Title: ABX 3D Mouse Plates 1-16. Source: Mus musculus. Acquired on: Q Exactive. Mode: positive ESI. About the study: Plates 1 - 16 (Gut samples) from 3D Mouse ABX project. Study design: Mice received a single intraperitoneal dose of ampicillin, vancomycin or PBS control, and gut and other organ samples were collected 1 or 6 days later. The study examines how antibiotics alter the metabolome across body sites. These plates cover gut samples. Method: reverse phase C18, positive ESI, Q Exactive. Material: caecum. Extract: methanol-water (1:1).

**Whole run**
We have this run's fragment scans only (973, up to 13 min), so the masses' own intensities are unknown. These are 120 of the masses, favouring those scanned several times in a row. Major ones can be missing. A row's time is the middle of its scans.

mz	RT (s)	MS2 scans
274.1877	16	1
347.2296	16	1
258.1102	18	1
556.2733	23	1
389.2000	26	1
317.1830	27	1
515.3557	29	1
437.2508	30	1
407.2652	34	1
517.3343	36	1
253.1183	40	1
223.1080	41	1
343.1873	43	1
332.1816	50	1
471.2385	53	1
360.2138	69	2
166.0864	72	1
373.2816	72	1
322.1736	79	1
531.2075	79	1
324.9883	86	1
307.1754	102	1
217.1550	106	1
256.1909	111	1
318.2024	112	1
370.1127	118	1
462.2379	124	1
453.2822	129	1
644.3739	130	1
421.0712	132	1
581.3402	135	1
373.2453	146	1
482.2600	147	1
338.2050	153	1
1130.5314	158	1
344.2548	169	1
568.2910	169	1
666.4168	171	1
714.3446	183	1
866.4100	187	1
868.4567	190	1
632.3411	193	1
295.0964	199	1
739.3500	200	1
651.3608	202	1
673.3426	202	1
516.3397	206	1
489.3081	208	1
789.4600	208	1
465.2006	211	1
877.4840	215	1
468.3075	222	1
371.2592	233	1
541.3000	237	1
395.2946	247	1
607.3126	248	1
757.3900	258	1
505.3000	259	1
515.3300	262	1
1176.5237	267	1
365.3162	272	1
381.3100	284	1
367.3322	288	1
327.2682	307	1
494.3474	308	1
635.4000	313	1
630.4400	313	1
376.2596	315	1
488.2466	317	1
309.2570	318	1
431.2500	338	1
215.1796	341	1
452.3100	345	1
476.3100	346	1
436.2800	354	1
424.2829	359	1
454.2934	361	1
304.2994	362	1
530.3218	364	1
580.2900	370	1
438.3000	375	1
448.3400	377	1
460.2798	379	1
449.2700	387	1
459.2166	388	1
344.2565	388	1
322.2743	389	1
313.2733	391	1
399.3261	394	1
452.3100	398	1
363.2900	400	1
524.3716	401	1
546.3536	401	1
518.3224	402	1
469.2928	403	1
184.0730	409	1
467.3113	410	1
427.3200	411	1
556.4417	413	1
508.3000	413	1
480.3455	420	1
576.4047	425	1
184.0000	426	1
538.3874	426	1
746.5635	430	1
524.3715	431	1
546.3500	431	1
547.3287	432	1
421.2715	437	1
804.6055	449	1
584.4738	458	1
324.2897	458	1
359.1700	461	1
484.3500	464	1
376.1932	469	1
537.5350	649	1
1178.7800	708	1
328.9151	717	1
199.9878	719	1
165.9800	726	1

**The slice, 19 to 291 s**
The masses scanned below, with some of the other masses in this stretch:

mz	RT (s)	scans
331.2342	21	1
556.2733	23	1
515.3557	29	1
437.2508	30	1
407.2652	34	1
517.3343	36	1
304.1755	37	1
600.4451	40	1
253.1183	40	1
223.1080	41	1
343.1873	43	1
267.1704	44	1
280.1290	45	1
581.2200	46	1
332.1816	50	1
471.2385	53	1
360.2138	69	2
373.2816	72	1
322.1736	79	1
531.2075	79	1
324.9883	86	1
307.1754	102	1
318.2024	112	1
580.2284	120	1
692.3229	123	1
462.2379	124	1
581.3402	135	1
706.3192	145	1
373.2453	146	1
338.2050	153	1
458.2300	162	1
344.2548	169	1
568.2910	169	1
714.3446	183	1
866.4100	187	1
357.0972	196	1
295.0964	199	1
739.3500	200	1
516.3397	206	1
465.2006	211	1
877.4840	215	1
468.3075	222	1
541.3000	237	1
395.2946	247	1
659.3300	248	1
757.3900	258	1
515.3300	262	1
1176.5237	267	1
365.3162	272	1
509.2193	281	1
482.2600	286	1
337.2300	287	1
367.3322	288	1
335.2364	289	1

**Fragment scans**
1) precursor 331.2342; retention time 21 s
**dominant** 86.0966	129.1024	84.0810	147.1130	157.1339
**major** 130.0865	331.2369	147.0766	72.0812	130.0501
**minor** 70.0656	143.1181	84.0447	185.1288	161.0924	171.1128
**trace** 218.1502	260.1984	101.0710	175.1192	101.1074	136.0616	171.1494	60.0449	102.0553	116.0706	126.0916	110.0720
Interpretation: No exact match. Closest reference: leucylvalyllysine, CC(C)CC(N)C(=O)NC(C(=O)NC(CCCCN)C(=O)O)C(C)C ([M+H]+ 359.2653), shifted by -28.0313 (-C2H4). Ion C15H31N4O4+, neutral C15H30N4O4. The link is tentative.
Annotated peaks:
  m/z 331.2369 C15H31N4O4+ precursor
  m/z 218.1502 C9H20N3O3+
  m/z 185.1288 C9H17N2O2+
  m/z 157.1339 C8H17N2O+
  m/z 147.1130 C6H15N2O2+
  m/z 147.0766 C5H11N2O3+
  m/z 130.0865 C6H12NO2+
  m/z 130.0501 C5H8NO3+
  m/z 129.1024 C6H13N2O+
  m/z 116.0706 C5H10NO2+
  m/z 110.0720 C5H8N3+
  m/z 102.0553 C4H8NO2+
  m/z 101.0710 C4H9N2O+
  m/z 86.0966 C5H12N+
  m/z 84.0810 C5H10N+
  m/z 84.0447 C4H6NO+
  m/z 72.0812 C4H10N+
  m/z 70.0656 C4H8N+

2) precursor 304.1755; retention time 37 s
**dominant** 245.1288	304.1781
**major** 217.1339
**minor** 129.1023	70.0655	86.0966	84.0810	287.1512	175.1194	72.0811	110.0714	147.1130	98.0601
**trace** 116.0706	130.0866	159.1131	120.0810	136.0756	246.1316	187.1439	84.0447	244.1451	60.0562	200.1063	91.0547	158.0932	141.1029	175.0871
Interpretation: C15H22N5O2+; most likely C15H21N5O2 as [M+H]+. No structure assigned. Likely class: Carboxylic acids and derivatives.
Annotated peaks:
  m/z 304.1781 C15H22N5O2+ precursor
  m/z 287.1512 C15H19N4O2+ (loss of NH3)
  m/z 245.1288 C14H17N2O2+ (loss of CH5N3)
  m/z 244.1451 C14H18N3O+ (loss of CH4N2O)
  m/z 217.1339 C13H17N2O+ (loss of C2H5N3O)
  m/z 187.1439 C9H19N2O2+
  m/z 175.1194 C6H15N4O2+
  m/z 159.1131 C7H15N2O2+
  m/z 147.1130 C6H15N2O2+
  m/z 136.0756 C8H10NO+
  m/z 130.0866 C6H12NO2+
  m/z 129.1023 C6H13N2O+
  m/z 120.0810 C8H10N+
  m/z 116.0706 C5H10NO2+
  m/z 110.0714 C5H8N3+
  m/z 98.0601 C5H8NO+
  m/z 86.0966 C5H12N+
  m/z 84.0810 C5H10N+
  m/z 84.0447 C4H6NO+
  m/z 72.0811 C4H10N+
  m/z 70.0655 C4H8N+
Possible structures for C15H21N5O2 [M+H]+ (probability):
  53% N=C(N)NCCCC1NC(=O)C(Cc2ccccc2)NC1=O
  3% CC1(CCNC(=N)N)NC(=O)C(Cc2ccccc2)NC1=O (in silico)
  44% not listed

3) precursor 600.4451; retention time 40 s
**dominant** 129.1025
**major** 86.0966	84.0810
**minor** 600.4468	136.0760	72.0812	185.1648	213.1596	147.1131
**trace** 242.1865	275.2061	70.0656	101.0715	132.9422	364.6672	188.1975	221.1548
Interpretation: Low-mass fragments fit 147.1131 C6H15N2O2+, 136.0760 C8H10NO+, 129.1025 C6H13N2O+, 101.0715 C4H9N2O+, 86.0966 C5H12N+, 84.0810 C5H10N+, 72.0812 C4H10N+, 70.0656 C4H8N+. Formula: undetermined. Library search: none.

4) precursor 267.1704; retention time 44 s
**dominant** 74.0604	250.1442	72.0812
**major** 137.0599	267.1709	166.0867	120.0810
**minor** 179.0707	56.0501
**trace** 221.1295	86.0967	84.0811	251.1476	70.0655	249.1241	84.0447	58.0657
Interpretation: Composition C14H23N2O3+; not identified further. Likely class: Phenols.
Annotated peaks:
  m/z 267.1709 C14H23N2O3+ precursor
  m/z 250.1442 C14H20NO3+ (loss of NH3)
  m/z 221.1295 C12H17N2O2+ (loss of C2H6O)
  m/z 179.0707 C10H11O3+ (loss of C4H12N2)
  m/z 166.0867 C9H12NO2+
  m/z 137.0599 C8H9O2+
  m/z 120.0810 C8H10N+
  m/z 86.0967 C5H12N+
  m/z 84.0811 C5H10N+
  m/z 84.0447 C4H6NO+
  m/z 74.0604 C3H8NO+
  m/z 72.0812 C4H10N+
  m/z 70.0655 C4H8N+
  m/z 58.0657 C3H8N+
  m/z 56.0501 C3H6N+

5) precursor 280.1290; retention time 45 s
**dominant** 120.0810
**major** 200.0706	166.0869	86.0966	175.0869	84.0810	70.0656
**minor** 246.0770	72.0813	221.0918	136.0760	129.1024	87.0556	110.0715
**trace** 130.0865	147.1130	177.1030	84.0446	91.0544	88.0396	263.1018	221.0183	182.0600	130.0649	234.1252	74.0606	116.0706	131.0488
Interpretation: C13H18N3O4+; most likely C13H17N3O4 as [M+H]+. No structure assigned. Likely class: Carboxylic acids and derivatives.
Annotated peaks:
  m/z 263.1018 C13H15N2O4+ (loss of NH3)
  m/z 234.1252 C12H16N3O2+ (loss of CH2O2)
  m/z 221.0918 C11H13N2O3+ (loss of C2H5NO)
  m/z 200.0706 C12H10NO2+
  m/z 182.0600 C12H8NO+
  m/z 177.1030 C10H13N2O+
  m/z 175.0869 C10H11N2O+
  m/z 166.0869 C9H12NO2+
  m/z 136.0760 C8H10NO+
  m/z 131.0488 C9H7O+
  m/z 130.0865 C6H12NO2+
  m/z 130.0649 C9H8N+
  m/z 129.1024 C6H13N2O+
  m/z 120.0810 C8H10N+
  m/z 116.0706 C5H10NO2+
  m/z 110.0715 C5H8N3+
  m/z 91.0544 C7H7+
  m/z 88.0396 C3H6NO2+
  m/z 87.0556 C3H7N2O+
  m/z 86.0966 C5H12N+
  m/z 84.0810 C5H10N+
  m/z 84.0446 C4H6NO+
  m/z 74.0606 C3H8NO+
  m/z 72.0813 C4H10N+
  m/z 70.0656 C4H8N+
Possible structures for C13H17N3O4 [M+H]+ (probability):
  24% Gly-Gly-Phe, NCC(=O)NCC(=O)NC(Cc1ccccc1)C(=O)O
  76% not listed

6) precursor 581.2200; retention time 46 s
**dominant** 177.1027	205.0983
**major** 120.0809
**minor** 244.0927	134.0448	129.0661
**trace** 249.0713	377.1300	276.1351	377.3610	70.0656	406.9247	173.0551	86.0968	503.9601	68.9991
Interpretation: C24H33N6O11+; most likely C24H32N6O11 as [M+H]+. No structure assigned. Likely class: Carboxylic acids and derivatives.
Annotated peaks:
  m/z 377.1300 C13H21N4O9+
  m/z 276.1351 C14H18N3O3+
  m/z 244.0927 C9H14N3O5+
  m/z 205.0983 C11H13N2O2+
  m/z 177.1027 C10H13N2O+
  m/z 173.0551 C6H9N2O4+
  m/z 134.0448 C4H8NO4+
  m/z 129.0661 C5H9N2O2+
  m/z 120.0809 C8H10N+
  m/z 86.0968 C5H12N+
  m/z 70.0656 C4H8N+
Possible structures for C24H32N6O11 [M+H]+ (probability):
  14% CC(NC(=O)C(Cc1ccccc1)NC(=O)CN)C(=O)NCC(=O)NC(CC(=O)O)C(=O)NC(CC(=O)O)C(=O)O (in silico)
  86% not listed

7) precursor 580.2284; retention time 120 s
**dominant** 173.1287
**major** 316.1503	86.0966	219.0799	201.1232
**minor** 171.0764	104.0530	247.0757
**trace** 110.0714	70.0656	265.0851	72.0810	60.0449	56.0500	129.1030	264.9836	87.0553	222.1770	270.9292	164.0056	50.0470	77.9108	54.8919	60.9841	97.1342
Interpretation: C22H38N5O11S+; most likely C22H37N5O11S as [M+H]+. No structure assigned.
Annotated peaks:
  m/z 316.1503 C13H22N3O6+
  m/z 264.9836 C7H5O11+
  m/z 201.1232 C9H17N2O3+
  m/z 173.1287 C8H17N2O2+
  m/z 171.0764 C7H11N2O3+
  m/z 129.1030 C6H13N2O+
  m/z 110.0714 C5H8N3+
  m/z 104.0530 C4H10NS+
  m/z 87.0553 C3H7N2O+
  m/z 86.0966 C5H12N+
  m/z 72.0810 C4H10N+
  m/z 70.0656 C4H8N+
  m/z 60.0449 C2H6NO+
  m/z 56.0500 C3H6N+
Possible structures for C22H37N5O11S [M+H]+ (probability):
  17% CSCCC(NC(=O)C(CC(=O)O)NC(=O)C(CC(C)C)NC(=O)C(N)CO)C(=O)NC(CC(=O)O)C(=O)O (in silico)
  83% not listed

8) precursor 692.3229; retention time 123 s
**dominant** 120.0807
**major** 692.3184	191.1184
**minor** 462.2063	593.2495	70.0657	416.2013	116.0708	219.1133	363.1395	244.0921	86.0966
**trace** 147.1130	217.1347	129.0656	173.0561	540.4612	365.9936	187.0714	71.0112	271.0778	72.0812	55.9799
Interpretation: Low-mass fragments fit 173.0561 C6H9N2O4+, 147.1130 C6H15N2O2+, 129.0656 C5H9N2O2+, 120.0807 C8H10N+, 116.0708 C5H10NO2+, 86.0966 C5H12N+, 72.0812 C4H10N+, 70.0657 C4H8N+. Formula: undetermined. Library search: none.

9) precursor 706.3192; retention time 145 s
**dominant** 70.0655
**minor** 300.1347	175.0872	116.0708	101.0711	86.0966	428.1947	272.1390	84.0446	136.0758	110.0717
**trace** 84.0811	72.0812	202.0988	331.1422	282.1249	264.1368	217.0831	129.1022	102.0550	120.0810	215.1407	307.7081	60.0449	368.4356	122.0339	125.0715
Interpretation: C35H44N7O9+; most likely C35H43N7O9 as [M+H]+. No structure assigned. Likely class: Polypeptides.
Annotated peaks:
  m/z 428.1947 C21H26N5O5+
  m/z 300.1347 C16H18N3O3+
  m/z 282.1249 C16H16N3O2+
  m/z 272.1390 C15H18N3O2+
  m/z 175.0872 C10H11N2O+
  m/z 136.0758 C8H10NO+
  m/z 129.1022 C6H13N2O+
  m/z 116.0708 C5H10NO2+
  m/z 110.0717 C5H8N3+
  m/z 101.0711 C4H9N2O+
  m/z 86.0966 C5H12N+
  m/z 84.0811 C5H10N+
  m/z 84.0446 C4H6NO+
  m/z 72.0812 C4H10N+
  m/z 70.0655 C4H8N+
Possible structures for C35H43N7O9 [M+H]+ (probability):
  23% NC(=O)CCC(NC(=O)C(Cc1c[nH]c2ccc(O)cc12)NC(=O)C1CCCN1)C(=O)NC(Cc1ccc(O)cc1)C(=O)N1CCCC1C(=O)O (in silico)
  77% not listed

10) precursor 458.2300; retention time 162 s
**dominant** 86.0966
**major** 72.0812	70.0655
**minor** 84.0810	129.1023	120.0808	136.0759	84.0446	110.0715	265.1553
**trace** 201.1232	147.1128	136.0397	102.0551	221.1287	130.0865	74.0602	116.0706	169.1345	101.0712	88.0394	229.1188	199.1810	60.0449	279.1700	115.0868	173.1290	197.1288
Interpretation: Low-mass fragments fit 169.1345 C9H17N2O+, 147.1128 C6H15N2O2+, 136.0759 C8H10NO+, 130.0865 C6H12NO2+, 120.0808 C8H10N+, 116.0706 C5H10NO2+, 110.0715 C5H8N3+, 102.0551 C4H8NO2+, 101.0712 C4H9N2O+, 86.0966 C5H12N+, 84.0810 C5H10N+, 84.0446 C4H6NO+, 74.0602 C3H8NO+, 72.0812 C4H10N+, 70.0655 C4H8N+. Ranked ion formulas (unconfirmed): C24H32N3O6+, score 0.09. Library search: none.

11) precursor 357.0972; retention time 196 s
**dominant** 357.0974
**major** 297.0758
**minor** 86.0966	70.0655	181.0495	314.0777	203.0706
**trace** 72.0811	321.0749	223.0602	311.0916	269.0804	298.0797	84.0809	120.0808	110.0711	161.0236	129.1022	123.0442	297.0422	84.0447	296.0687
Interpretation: Losses from the precursor: C2H4O2 to 297.0758. Low-mass fragments fit 120.0808 C8H10N+, 110.0711 C5H8N3+, 86.0966 C5H12N+, 84.0809 C5H10N+, 72.0811 C4H10N+, 70.0655 C4H8N+. Formula: undetermined. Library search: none.

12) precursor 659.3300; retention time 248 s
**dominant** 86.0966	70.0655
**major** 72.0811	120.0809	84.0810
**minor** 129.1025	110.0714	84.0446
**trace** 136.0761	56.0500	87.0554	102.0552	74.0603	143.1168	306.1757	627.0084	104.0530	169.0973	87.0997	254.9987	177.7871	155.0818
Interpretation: Tentative composition C30H51N4O10S+. Another ion of the same compound would help confirm this.
Annotated peaks:
  m/z 136.0761 C8H10NO+
  m/z 129.1025 C6H13N2O+
  m/z 120.0809 C8H10N+
  m/z 110.0714 C5H8N3+
  m/z 102.0552 C4H8NO2+
  m/z 87.0554 C3H7N2O+
  m/z 86.0966 C5H12N+
  m/z 84.0810 C5H10N+
  m/z 84.0446 C4H6NO+
  m/z 74.0603 C3H8NO+
  m/z 72.0811 C4H10N+
  m/z 70.0655 C4H8N+
  m/z 56.0500 C3H6N+

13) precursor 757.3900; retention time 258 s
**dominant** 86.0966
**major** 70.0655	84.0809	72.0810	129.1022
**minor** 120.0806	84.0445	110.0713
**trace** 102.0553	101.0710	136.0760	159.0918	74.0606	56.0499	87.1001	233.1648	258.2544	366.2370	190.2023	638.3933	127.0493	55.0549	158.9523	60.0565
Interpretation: Low-mass fragments fit 159.0918 C10H11N2+, 136.0760 C8H10NO+, 120.0806 C8H10N+, 110.0713 C5H8N3+, 102.0553 C4H8NO2+, 101.0710 C4H9N2O+, 86.0966 C5H12N+, 84.0809 C5H10N+, 84.0445 C4H6NO+, 74.0606 C3H8NO+, 72.0810 C4H10N+, 70.0655 C4H8N+. Formula: undetermined. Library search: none.

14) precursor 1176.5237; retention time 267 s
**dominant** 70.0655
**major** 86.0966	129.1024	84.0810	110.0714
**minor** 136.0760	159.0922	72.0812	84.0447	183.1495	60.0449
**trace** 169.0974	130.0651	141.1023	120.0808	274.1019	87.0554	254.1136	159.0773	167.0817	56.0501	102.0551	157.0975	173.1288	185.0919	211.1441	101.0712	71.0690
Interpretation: Tentative composition C54H71N15NaO14+.
Annotated peaks:
  m/z 211.1441 C11H19N2O2+
  m/z 185.0919 C8H13N2O3+
  m/z 183.1495 C10H19N2O+
  m/z 173.1288 C8H17N2O2+
  m/z 169.0974 C8H13N2O2+
  m/z 167.0817 C8H11N2O2+
  m/z 159.0922 C10H11N2+
  m/z 157.0975 C7H13N2O2+
  m/z 141.1023 C7H13N2O+
  m/z 136.0760 C8H10NO+
  m/z 130.0651 C9H8N+
  m/z 129.1024 C6H13N2O+
  m/z 120.0808 C8H10N+
  m/z 110.0714 C5H8N3+
  m/z 102.0551 C4H8NO2+
  m/z 101.0712 C4H9N2O+
  m/z 87.0554 C3H7N2O+
  m/z 86.0966 C5H12N+
  m/z 84.0810 C5H10N+
  m/z 84.0447 C4H6NO+
  m/z 72.0812 C4H10N+
  m/z 70.0655 C4H8N+
  m/z 60.0449 C2H6NO+
  m/z 56.0501 C3H6N+
Possible structures for C54H71N15O14 [M+Na]+ (probability):
  44% CC(C)CC(NC(=O)CNC(=O)C(Cc1ccc(O)cc1)NC(=O)C(CO)NC(=O)C(Cc1c[nH]c2ccccc12)NC(=O)C(Cc1cnc[nH]1)NC(=O)C1CCC(=O)N1)C(=O)NC(CCC(N)=O)C(=O)N1CCCC1C(=O)NCC(N)=O
  56% not listed

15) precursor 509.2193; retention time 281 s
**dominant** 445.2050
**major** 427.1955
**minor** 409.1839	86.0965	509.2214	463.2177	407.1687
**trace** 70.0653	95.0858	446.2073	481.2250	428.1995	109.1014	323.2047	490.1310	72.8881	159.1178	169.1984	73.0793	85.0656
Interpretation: Losses from the precursor: CH2O2 + H2O to 445.2050. Low-mass fragments fit 159.1178 C12H15+, 109.1014 C8H13+, 95.0858 C7H11+, 86.0965 C5H12N+, 70.0653 C4H8N+. Formula: undetermined. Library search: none.

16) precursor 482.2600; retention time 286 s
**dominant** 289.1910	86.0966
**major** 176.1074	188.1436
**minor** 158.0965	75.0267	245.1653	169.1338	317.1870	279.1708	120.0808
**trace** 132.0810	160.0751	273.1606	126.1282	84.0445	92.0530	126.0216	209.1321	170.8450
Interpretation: Low-mass fragments fit 169.1338 C9H17N2O+, 158.0965 C11H12N+, 132.0810 C9H10N+, 126.1282 C8H16N+, 120.0808 C8H10N+, 86.0966 C5H12N+. Formula: undetermined. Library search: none.

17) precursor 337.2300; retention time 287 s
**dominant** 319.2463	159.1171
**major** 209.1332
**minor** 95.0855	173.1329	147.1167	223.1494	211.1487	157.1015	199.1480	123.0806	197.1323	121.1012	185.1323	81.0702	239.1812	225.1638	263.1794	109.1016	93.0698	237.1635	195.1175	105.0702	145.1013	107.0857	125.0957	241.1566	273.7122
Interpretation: Low-mass fragments fit 173.1329 C13H17+, 159.1171 C12H15+, 147.1167 C11H15+, 145.1013 C11H13+, 123.0806 C8H11O+, 121.1012 C9H13+, 109.1016 C8H13+, 107.0857 C8H11+, 105.0702 C8H9+, 95.0855 C7H11+, 93.0698 C7H9+, 81.0702 C6H9+. Formula: undetermined. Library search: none.

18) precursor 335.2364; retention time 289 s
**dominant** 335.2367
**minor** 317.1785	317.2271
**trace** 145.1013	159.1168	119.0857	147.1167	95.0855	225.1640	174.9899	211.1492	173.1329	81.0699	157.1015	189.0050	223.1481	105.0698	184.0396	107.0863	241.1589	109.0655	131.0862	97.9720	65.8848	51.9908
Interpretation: Tentative composition C24H31O+. This scan alone may not settle the call.
Annotated peaks:
  m/z 335.2367 C24H31O+ precursor
  m/z 317.2271 C24H29+ (loss of H2O)
  m/z 241.1589 C17H21O+ (loss of C7H10)
  m/z 225.1640 C17H21+
  m/z 223.1481 C17H19+
  m/z 211.1492 C16H19+
  m/z 173.1329 C13H17+
  m/z 159.1168 C12H15+
  m/z 157.1015 C12H13+
  m/z 147.1167 C11H15+
  m/z 145.1013 C11H13+
  m/z 131.0862 C10H11+
  m/z 119.0857 C9H11+
  m/z 109.0655 C7H9O+
  m/z 107.0863 C8H11+
  m/z 105.0698 C8H9+
  m/z 95.0855 C7H11+
  m/z 81.0699 C6H9+

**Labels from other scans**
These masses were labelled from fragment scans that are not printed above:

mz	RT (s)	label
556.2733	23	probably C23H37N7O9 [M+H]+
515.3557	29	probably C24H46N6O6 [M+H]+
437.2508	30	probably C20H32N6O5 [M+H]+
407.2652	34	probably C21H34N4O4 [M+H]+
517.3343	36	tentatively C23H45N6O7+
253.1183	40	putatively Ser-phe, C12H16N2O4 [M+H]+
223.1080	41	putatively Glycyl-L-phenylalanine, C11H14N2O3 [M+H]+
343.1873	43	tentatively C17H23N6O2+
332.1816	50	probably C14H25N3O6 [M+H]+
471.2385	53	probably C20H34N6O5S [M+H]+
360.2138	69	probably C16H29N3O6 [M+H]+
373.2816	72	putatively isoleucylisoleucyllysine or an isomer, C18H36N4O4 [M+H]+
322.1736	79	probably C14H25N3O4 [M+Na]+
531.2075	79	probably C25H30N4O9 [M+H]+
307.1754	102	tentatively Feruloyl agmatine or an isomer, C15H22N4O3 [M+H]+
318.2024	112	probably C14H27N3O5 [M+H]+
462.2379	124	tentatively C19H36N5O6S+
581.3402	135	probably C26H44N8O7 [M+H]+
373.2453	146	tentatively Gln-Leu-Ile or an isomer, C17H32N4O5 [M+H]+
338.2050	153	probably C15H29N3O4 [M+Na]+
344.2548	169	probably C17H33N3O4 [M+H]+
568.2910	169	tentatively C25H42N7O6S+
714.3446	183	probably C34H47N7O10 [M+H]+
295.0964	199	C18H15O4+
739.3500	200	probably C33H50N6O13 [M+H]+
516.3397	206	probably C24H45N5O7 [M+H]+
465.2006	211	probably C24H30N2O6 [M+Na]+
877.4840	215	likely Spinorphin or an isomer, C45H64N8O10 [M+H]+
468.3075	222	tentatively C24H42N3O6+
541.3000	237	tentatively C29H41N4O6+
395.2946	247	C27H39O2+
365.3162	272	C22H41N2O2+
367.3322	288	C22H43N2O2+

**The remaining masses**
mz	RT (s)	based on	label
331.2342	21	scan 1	probably C15H30N4O4 [M+H]+
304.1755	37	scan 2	probably C15H21N5O2 [M+H]+
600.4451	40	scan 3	unlabelled
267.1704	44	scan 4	C14H23N2O3+
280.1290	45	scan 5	probably C13H17N3O4 [M+H]+
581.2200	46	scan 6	probably C24H32N6O11 [M+H]+
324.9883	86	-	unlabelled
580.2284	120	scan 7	probably C22H37N5O11S [M+H]+
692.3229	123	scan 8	unlabelled
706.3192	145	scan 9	probably C35H43N7O9 [M+H]+
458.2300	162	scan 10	unlabelled
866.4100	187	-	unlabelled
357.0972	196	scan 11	unlabelled
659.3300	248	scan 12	tentatively C30H51N4O10S+
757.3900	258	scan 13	unlabelled
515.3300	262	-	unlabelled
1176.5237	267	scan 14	tentatively C54H71N15NaO14+
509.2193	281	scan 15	unlabelled
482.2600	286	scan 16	unlabelled
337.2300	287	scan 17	unlabelled
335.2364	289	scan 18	tentatively C24H31O+